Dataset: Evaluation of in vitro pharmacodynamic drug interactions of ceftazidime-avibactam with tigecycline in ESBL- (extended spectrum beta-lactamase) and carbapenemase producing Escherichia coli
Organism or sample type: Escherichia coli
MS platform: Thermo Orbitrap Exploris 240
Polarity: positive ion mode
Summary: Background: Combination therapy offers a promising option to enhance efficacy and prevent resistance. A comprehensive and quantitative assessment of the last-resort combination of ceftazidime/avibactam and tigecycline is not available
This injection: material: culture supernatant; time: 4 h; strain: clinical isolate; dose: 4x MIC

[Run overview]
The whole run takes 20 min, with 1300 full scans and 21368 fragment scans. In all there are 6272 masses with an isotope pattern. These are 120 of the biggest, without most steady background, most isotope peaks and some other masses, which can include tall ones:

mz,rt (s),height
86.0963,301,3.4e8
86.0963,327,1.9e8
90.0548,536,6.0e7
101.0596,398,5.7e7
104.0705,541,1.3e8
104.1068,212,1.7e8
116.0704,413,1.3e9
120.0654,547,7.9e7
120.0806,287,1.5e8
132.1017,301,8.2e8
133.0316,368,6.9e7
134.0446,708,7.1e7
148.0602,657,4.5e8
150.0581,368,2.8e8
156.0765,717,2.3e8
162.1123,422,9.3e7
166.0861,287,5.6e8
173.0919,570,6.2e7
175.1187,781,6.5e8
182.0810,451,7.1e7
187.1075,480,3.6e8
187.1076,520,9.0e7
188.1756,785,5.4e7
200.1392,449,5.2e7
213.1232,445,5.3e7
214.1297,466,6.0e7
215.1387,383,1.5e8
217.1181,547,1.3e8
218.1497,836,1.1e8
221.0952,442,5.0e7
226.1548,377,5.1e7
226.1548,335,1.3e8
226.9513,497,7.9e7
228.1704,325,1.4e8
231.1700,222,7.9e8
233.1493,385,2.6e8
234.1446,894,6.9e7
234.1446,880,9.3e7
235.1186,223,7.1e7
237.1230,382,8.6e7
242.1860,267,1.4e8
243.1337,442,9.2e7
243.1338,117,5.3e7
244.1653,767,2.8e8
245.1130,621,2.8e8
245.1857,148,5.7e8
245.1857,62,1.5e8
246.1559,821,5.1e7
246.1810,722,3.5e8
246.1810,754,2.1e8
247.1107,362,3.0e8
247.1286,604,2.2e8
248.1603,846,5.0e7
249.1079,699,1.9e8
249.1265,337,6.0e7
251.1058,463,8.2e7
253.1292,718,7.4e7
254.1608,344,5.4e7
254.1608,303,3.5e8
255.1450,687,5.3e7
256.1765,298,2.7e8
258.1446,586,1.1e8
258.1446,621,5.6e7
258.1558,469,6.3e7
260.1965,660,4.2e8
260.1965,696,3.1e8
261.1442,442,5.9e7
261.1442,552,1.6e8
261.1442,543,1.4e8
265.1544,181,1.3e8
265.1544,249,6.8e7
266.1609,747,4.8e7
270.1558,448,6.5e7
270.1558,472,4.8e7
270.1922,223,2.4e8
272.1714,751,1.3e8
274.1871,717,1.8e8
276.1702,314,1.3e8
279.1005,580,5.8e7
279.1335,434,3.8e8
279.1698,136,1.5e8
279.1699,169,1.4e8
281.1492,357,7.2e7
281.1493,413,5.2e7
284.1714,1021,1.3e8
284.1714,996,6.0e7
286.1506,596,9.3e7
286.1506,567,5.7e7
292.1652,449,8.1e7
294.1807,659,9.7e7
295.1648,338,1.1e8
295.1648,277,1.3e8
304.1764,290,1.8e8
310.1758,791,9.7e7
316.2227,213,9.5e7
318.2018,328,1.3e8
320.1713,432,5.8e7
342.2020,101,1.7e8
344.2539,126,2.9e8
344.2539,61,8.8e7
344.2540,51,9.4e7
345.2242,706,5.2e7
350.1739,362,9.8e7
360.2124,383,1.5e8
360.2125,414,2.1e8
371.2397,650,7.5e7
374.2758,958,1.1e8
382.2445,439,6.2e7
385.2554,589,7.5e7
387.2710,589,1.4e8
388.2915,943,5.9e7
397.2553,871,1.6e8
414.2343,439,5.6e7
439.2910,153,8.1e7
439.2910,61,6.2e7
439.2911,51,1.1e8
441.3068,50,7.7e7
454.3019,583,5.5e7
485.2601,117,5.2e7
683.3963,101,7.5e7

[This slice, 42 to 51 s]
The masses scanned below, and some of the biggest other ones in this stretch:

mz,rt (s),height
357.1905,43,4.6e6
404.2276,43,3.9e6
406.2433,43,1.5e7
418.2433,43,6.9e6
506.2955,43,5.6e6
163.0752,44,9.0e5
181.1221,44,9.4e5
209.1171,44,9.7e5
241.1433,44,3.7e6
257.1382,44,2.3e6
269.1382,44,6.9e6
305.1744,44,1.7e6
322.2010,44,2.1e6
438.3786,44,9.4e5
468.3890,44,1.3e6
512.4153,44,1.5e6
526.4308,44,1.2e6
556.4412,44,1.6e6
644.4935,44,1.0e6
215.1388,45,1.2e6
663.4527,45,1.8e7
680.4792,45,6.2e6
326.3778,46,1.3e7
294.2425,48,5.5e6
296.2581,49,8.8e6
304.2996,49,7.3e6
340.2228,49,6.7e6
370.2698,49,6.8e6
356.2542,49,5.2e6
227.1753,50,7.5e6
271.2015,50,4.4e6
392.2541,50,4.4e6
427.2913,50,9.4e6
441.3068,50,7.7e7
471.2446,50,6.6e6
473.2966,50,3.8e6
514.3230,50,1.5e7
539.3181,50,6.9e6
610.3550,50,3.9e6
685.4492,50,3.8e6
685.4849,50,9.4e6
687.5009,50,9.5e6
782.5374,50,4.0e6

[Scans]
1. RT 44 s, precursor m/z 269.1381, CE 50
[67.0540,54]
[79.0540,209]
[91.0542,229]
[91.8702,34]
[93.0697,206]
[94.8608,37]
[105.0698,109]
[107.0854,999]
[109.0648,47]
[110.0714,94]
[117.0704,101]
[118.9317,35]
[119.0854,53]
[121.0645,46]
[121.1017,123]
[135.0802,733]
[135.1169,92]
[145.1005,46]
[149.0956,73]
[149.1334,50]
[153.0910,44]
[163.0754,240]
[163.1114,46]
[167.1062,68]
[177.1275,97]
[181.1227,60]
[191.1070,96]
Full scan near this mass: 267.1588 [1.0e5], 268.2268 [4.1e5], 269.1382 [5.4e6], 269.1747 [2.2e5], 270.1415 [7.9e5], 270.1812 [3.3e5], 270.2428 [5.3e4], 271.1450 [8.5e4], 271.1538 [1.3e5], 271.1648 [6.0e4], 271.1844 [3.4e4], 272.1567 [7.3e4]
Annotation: C14H21O5+; most likely C14H20O5 as [M+H]+. No structure assigned. Estimated probability 0.86.
Annotated peaks: 191.1070 C12H15O2+ loss of C2H6O3 | 181.1227 C11H17O2+ loss of C3H4O3 | 177.1275 C12H17O+ loss of C2H4O4 | 167.1062 C10H15O2+ | 163.1114 C11H15O+ | 163.0754 C10H11O2+ | 153.0910 C9H13O2+ | 149.0956 C10H13O+ | 145.1005 C11H13+ | 135.1169 C10H15+ | 135.0802 C9H11O+ | 121.1017 C9H13+ | 121.0645 C8H9O+ | 119.0854 C9H11+ | 117.0704 C9H9+ | 109.0648 C7H9O+ | 107.0854 C8H11+ | 105.0698 C8H9+ | 93.0697 C7H9+ | 91.0542 C7H7+ | 79.0540 C6H7+ | 67.0540 C5H7+

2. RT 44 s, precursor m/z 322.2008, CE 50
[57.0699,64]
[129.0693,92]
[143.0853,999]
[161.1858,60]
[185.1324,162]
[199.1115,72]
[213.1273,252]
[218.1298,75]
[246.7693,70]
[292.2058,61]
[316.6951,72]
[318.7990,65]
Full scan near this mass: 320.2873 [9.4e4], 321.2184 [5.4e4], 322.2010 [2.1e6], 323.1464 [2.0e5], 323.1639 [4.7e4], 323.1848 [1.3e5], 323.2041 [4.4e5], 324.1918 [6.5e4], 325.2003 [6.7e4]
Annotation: C18H28NO4+; most likely C18H24O4 as [M+NH4]+. No structure assigned. Estimated probability 0.92.
Annotated peaks: 213.1273 C15H17O+ | 185.1324 C14H17+ | 143.0853 C11H11+ | 129.0693 C10H9+ | 57.0699 C4H9+

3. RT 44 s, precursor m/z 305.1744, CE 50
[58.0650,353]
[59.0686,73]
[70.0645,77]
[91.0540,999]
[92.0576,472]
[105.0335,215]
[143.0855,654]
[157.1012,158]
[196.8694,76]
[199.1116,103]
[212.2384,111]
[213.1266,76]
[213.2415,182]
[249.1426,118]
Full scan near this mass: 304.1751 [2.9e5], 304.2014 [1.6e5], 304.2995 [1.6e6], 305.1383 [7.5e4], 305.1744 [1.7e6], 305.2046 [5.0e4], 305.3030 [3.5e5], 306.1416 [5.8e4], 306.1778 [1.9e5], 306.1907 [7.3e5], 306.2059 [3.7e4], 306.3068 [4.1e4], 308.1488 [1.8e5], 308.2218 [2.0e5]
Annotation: C18H25O4+; most likely C18H24O4 as [M+H]+. No structure assigned. Estimated probability 0.85.
Annotated peaks: 213.1266 C15H17O+ loss of C3H8O3 | 199.1116 C14H15O+ | 157.1012 C12H13+ | 143.0855 C11H11+ | 105.0335 C7H5O+ | 91.0540 C7H7+

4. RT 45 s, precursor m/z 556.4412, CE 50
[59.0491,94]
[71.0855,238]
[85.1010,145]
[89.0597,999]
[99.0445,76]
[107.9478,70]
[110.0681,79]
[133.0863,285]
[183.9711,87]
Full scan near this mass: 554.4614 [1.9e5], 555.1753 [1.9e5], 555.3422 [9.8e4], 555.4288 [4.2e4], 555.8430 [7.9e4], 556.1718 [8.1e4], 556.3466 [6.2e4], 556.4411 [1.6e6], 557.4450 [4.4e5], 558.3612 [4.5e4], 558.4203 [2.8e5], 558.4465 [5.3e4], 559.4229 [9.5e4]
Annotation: [M+NH4]+ of C28H58O9; a weak lead is Octaethylene glycol monododecyl ether, CCCCCCCCCCCCOCCOCCOCCOCCOCCOCCOCCOCCO or something close to it. Estimated probability 0.67.
Annotated peaks: 133.0863 C6H13O3+ | 99.0445 C5H7O2+ | 89.0597 C4H9O2+ | 85.1010 C6H13+ | 71.0855 C5H11+ | 59.0491 C3H7O+

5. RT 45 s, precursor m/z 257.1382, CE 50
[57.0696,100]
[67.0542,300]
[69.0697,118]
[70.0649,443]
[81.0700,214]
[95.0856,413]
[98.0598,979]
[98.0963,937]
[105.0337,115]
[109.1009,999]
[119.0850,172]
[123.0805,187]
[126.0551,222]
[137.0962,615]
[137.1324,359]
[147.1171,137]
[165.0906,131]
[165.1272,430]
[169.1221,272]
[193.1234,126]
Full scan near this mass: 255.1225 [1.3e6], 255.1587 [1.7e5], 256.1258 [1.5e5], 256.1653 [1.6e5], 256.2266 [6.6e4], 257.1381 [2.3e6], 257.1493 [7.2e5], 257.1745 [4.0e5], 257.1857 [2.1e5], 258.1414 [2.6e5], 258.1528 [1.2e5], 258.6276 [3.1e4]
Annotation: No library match. No confident formula. Neutral losses: CH2O2 + H2O to 193.1234, C6H10O5 to 95.0856. By mass alone: 169.1221 C10H17O2+, 165.1272 C11H17O+, 147.1171 C11H15+, 137.1324 C10H17+, 137.0962 C9H13O+, 123.0805 C8H11O+, 119.0850 C9H11+, 109.1009 C8H13+, 98.0963 C6H12N+, 98.0598 C5H8NO+, 95.0856 C7H11+, 81.0700 C6H9+, 70.0649 C4H8N+, 69.0697 C5H9+, 67.0542 C5H7+, 57.0696 C4H9+.

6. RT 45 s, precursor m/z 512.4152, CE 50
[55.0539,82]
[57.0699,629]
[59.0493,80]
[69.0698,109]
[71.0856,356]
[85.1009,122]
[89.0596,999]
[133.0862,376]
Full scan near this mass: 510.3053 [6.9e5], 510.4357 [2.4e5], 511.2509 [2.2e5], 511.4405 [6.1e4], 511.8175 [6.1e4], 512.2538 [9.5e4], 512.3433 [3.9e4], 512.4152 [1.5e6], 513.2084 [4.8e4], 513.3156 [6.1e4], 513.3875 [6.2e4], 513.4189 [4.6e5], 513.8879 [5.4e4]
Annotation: [M+NH4]+ of C26H54O8; a weak lead is Dodecylheptaglycol, CCCCCCCCCCCCOCCOCCOCCOCCOCCOCCOCCO or something close to it. Estimated probability 0.52. Class: Organooxygen compounds.
Annotated peaks: 133.0862 C6H13O3+ | 89.0596 C4H9O2+ | 85.1009 C6H13+ | 71.0856 C5H11+ | 69.0698 C5H9+ | 59.0493 C3H7O+ | 57.0699 C4H9+ | 55.0539 C4H7+

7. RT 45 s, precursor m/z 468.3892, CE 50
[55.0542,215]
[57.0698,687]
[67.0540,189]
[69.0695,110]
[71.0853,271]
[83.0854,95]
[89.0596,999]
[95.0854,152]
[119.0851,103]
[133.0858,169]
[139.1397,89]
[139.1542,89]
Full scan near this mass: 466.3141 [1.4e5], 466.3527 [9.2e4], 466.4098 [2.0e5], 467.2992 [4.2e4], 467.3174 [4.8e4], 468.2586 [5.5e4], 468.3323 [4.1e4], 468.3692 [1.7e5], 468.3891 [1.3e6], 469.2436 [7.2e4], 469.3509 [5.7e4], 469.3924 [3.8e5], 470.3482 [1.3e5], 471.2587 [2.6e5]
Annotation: C24H54NO7+; most likely C24H50O7 as [M+NH4]+. No structure assigned. Estimated probability 0.76.
Candidates for C24H50O7 [M+NH4]+, with the chance of each: Hexaethylene glycol monododecyl ether, CCCCCCCCCCCCOCCOCCOCCOCCOCCOCCO: 0.49 | something else: 0.51
Annotated peaks: 119.0851 C9H11+ | 95.0854 C7H11+ | 83.0854 C6H11+ | 71.0853 C5H11+ | 69.0695 C5H9+ | 67.0540 C5H7+ | 57.0698 C4H9+ | 55.0542 C4H7+

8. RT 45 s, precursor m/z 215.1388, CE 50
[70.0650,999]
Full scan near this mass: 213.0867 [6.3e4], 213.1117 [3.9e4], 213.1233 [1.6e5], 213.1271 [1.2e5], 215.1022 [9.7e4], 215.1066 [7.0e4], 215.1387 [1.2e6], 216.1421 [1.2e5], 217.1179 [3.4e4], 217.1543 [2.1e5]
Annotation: Ion formula C10H19N2O3+; adduct and structure open. Estimated probability 1.00.
Annotated peaks: 70.0650 C4H8N+

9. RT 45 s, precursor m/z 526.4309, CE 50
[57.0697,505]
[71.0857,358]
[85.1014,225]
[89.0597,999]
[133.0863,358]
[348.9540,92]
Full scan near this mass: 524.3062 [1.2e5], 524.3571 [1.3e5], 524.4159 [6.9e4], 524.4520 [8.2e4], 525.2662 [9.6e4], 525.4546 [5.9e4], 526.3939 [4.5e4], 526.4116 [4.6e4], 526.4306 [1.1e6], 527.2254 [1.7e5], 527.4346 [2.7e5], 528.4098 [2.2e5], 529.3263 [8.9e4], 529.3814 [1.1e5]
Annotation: [M+NH4]+ of C27H56O8; a weak lead is CCCCCCCCCCCCCOCCOCCOCCOCCOCCOCCOCCO or something close to it. Estimated probability 0.69.
Annotated peaks: 85.1014 C6H13+ | 71.0857 C5H11+ | 57.0697 C4H9+

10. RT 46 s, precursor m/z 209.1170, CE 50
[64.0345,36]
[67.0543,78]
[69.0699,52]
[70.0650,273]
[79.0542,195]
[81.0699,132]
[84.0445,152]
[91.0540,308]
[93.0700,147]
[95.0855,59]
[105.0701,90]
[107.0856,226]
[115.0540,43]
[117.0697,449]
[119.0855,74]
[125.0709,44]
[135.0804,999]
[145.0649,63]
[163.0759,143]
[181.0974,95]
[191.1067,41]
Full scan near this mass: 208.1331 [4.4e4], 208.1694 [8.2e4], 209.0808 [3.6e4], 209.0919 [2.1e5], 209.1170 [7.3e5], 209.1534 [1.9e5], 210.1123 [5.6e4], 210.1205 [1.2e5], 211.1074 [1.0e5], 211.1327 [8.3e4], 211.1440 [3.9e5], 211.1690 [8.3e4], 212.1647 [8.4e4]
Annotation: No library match. No confident formula. Neutral losses: C2H6O to 163.0759. By mass alone: 135.0804 C9H11O+, 119.0855 C9H11+, 117.0697 C9H9+, 107.0856 C8H11+, 105.0701 C8H9+, 95.0855 C7H11+, 93.0700 C7H9+, 91.0540 C7H7+, 81.0699 C6H9+, 79.0542 C6H7+, 70.0650 C4H8N+, 69.0699 C5H9+, 67.0543 C5H7+.

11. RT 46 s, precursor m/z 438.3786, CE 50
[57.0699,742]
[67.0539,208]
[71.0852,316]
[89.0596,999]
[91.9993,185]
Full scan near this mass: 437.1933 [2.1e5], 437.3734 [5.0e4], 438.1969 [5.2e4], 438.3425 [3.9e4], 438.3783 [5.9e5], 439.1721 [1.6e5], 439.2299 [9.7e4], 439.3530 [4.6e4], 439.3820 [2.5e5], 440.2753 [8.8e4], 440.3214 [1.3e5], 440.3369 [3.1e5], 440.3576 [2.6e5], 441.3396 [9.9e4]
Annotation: C23H52NO6+; most likely C23H48O6 as [M+NH4]+. No structure assigned. A better scan would help confirm this. Estimated probability 0.79.
Candidates for C23H48O6 [M+NH4]+, with the chance of each: 2-[2-[2-[2-(2-tridecoxyethoxy)ethoxy]ethoxy]ethoxy]ethanol, CCCCCCCCCCCCCOCCOCCOCCOCCOCCO: 0.21 | something else: 0.79
Annotated peaks: 71.0852 C5H11+ | 67.0539 C5H7+ | 57.0699 C4H9+

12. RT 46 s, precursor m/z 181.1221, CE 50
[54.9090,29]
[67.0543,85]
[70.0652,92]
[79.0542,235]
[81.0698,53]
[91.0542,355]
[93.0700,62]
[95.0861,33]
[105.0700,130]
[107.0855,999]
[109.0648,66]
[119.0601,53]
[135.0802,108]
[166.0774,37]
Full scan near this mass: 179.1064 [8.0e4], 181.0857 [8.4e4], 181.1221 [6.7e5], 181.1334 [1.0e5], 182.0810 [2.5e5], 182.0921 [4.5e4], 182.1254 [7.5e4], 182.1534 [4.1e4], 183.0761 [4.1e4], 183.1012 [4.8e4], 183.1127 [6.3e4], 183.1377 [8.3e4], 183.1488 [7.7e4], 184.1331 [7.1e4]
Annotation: Ion formula C11H17O2+; adduct and structure open. Estimated probability 1.00.
Annotated peaks: 135.0802 C9H11O+ loss of C2H6O | 109.0648 C7H9O+ loss of C4H8O | 107.0855 C8H11+ loss of C3H6O2 | 105.0700 C8H9+ loss of C3H8O2 | 93.0700 C7H9+ loss of C4H8O2 | 91.0542 C7H7+ loss of C4H10O2 | 81.0698 C6H9+ | 79.0542 C6H7+ | 67.0543 C5H7+

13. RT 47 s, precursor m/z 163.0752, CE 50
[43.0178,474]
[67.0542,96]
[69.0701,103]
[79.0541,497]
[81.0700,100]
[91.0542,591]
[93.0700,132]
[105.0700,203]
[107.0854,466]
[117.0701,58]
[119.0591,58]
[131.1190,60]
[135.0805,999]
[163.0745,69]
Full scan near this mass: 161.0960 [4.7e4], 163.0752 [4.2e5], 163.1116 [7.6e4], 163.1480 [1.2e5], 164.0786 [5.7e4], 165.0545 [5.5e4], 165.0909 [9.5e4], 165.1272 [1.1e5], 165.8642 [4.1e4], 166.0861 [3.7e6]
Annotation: Comes out with scan 1, whose fragments include this mass, so it may be a piece formed before the scan. From this scan alone: Ion formula C10H11O2+; adduct and structure open. Estimated probability 1.00.
Annotated peaks: 163.0745 precursor | 135.0805 C9H11O+ loss of CO | 117.0701 C9H9+ loss of CH2O2 | 107.0854 C8H11+ loss of C2O2 | 105.0700 C8H9+ loss of C2H2O2 | 93.0700 C7H9+ loss of C3H2O2 | 91.0542 C7H7+ loss of C3H4O2 | 81.0700 C6H9+ loss of C4H2O2 | 79.0541 C6H7+ loss of C4H4O2 | 67.0542 C5H7+ loss of C5H4O2 | 43.0178 C2H3O+

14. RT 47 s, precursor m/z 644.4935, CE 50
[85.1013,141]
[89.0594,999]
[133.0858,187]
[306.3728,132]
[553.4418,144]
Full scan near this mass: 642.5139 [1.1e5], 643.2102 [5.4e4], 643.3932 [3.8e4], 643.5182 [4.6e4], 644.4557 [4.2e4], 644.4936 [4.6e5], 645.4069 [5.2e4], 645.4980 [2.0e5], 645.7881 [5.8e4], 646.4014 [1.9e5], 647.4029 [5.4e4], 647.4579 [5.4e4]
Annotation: [M+NH4]+ of C32H66O11; probably CCCCCCCCCCCCOCCOCCOCCOCCOCCOCCOCCOCCOCCOCCO or a near isomer. Estimated probability 0.71.
Annotated peaks: 133.0858 C6H13O3+ | 89.0594 C4H9O2+ | 85.1013 C6H13+

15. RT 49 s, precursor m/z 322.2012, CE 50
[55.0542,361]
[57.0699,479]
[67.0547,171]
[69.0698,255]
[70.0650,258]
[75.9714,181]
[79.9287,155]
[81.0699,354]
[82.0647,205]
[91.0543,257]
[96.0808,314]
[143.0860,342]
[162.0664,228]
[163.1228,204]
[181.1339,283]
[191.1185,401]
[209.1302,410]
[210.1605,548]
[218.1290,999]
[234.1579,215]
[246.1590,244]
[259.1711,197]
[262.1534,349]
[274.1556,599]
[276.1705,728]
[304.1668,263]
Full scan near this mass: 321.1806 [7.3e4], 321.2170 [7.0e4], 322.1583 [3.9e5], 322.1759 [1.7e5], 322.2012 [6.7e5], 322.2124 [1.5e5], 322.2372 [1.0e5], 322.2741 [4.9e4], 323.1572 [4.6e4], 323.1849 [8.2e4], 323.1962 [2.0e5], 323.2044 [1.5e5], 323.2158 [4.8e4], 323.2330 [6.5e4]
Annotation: Ion formula C18H28NO4+; adduct and structure open. A better scan would help confirm this. The spectrum may be mixed.

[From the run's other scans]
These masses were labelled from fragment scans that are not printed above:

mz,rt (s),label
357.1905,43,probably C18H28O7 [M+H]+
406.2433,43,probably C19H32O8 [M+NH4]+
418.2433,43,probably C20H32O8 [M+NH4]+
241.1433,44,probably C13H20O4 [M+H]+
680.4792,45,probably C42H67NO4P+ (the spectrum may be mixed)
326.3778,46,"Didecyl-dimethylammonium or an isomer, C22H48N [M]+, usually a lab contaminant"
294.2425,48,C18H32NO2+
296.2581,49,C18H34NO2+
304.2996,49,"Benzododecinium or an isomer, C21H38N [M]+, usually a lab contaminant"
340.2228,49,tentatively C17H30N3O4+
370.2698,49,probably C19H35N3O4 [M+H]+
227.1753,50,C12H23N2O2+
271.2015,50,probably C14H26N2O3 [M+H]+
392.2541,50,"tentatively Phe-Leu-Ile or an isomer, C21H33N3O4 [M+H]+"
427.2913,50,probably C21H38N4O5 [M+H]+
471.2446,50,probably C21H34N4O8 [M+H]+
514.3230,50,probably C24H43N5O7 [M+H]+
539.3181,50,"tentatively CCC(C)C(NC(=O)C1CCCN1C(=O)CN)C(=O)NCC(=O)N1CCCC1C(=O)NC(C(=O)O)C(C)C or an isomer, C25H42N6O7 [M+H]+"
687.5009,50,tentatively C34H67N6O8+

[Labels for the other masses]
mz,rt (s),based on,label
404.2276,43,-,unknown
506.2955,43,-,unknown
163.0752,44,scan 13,C10H11O2+
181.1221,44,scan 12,C11H17O2+
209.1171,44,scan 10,unknown
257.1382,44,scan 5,unknown
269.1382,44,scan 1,probably C14H20O5 [M+H]+
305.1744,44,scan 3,probably C18H24O4 [M+H]+
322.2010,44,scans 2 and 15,probably C18H24O4 [M+NH4]+
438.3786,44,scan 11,probably C23H48O6 [M+NH4]+
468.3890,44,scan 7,probably C24H50O7 [M+NH4]+
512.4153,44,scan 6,"tentatively Dodecylheptaglycol or an isomer, C26H54O8 [M+NH4]+, usually a lab contaminant"
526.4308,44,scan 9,"tentatively CCCCCCCCCCCCCOCCOCCOCCOCCOCCOCCOCCO or an isomer, C27H56O8 [M+NH4]+, usually a lab contaminant"
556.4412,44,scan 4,"tentatively Octaethylene glycol monododecyl ether or an isomer, C28H58O9 [M+NH4]+, usually a lab contaminant"
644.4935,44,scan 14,"likely CCCCCCCCCCCCOCCOCCOCCOCCOCCOCCOCCOCCOCCOCCO or an isomer, C32H66O11 [M+NH4]+, usually a lab contaminant"
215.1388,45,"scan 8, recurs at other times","C10H19N2O3+ (perhaps background, or a peak's tail)"
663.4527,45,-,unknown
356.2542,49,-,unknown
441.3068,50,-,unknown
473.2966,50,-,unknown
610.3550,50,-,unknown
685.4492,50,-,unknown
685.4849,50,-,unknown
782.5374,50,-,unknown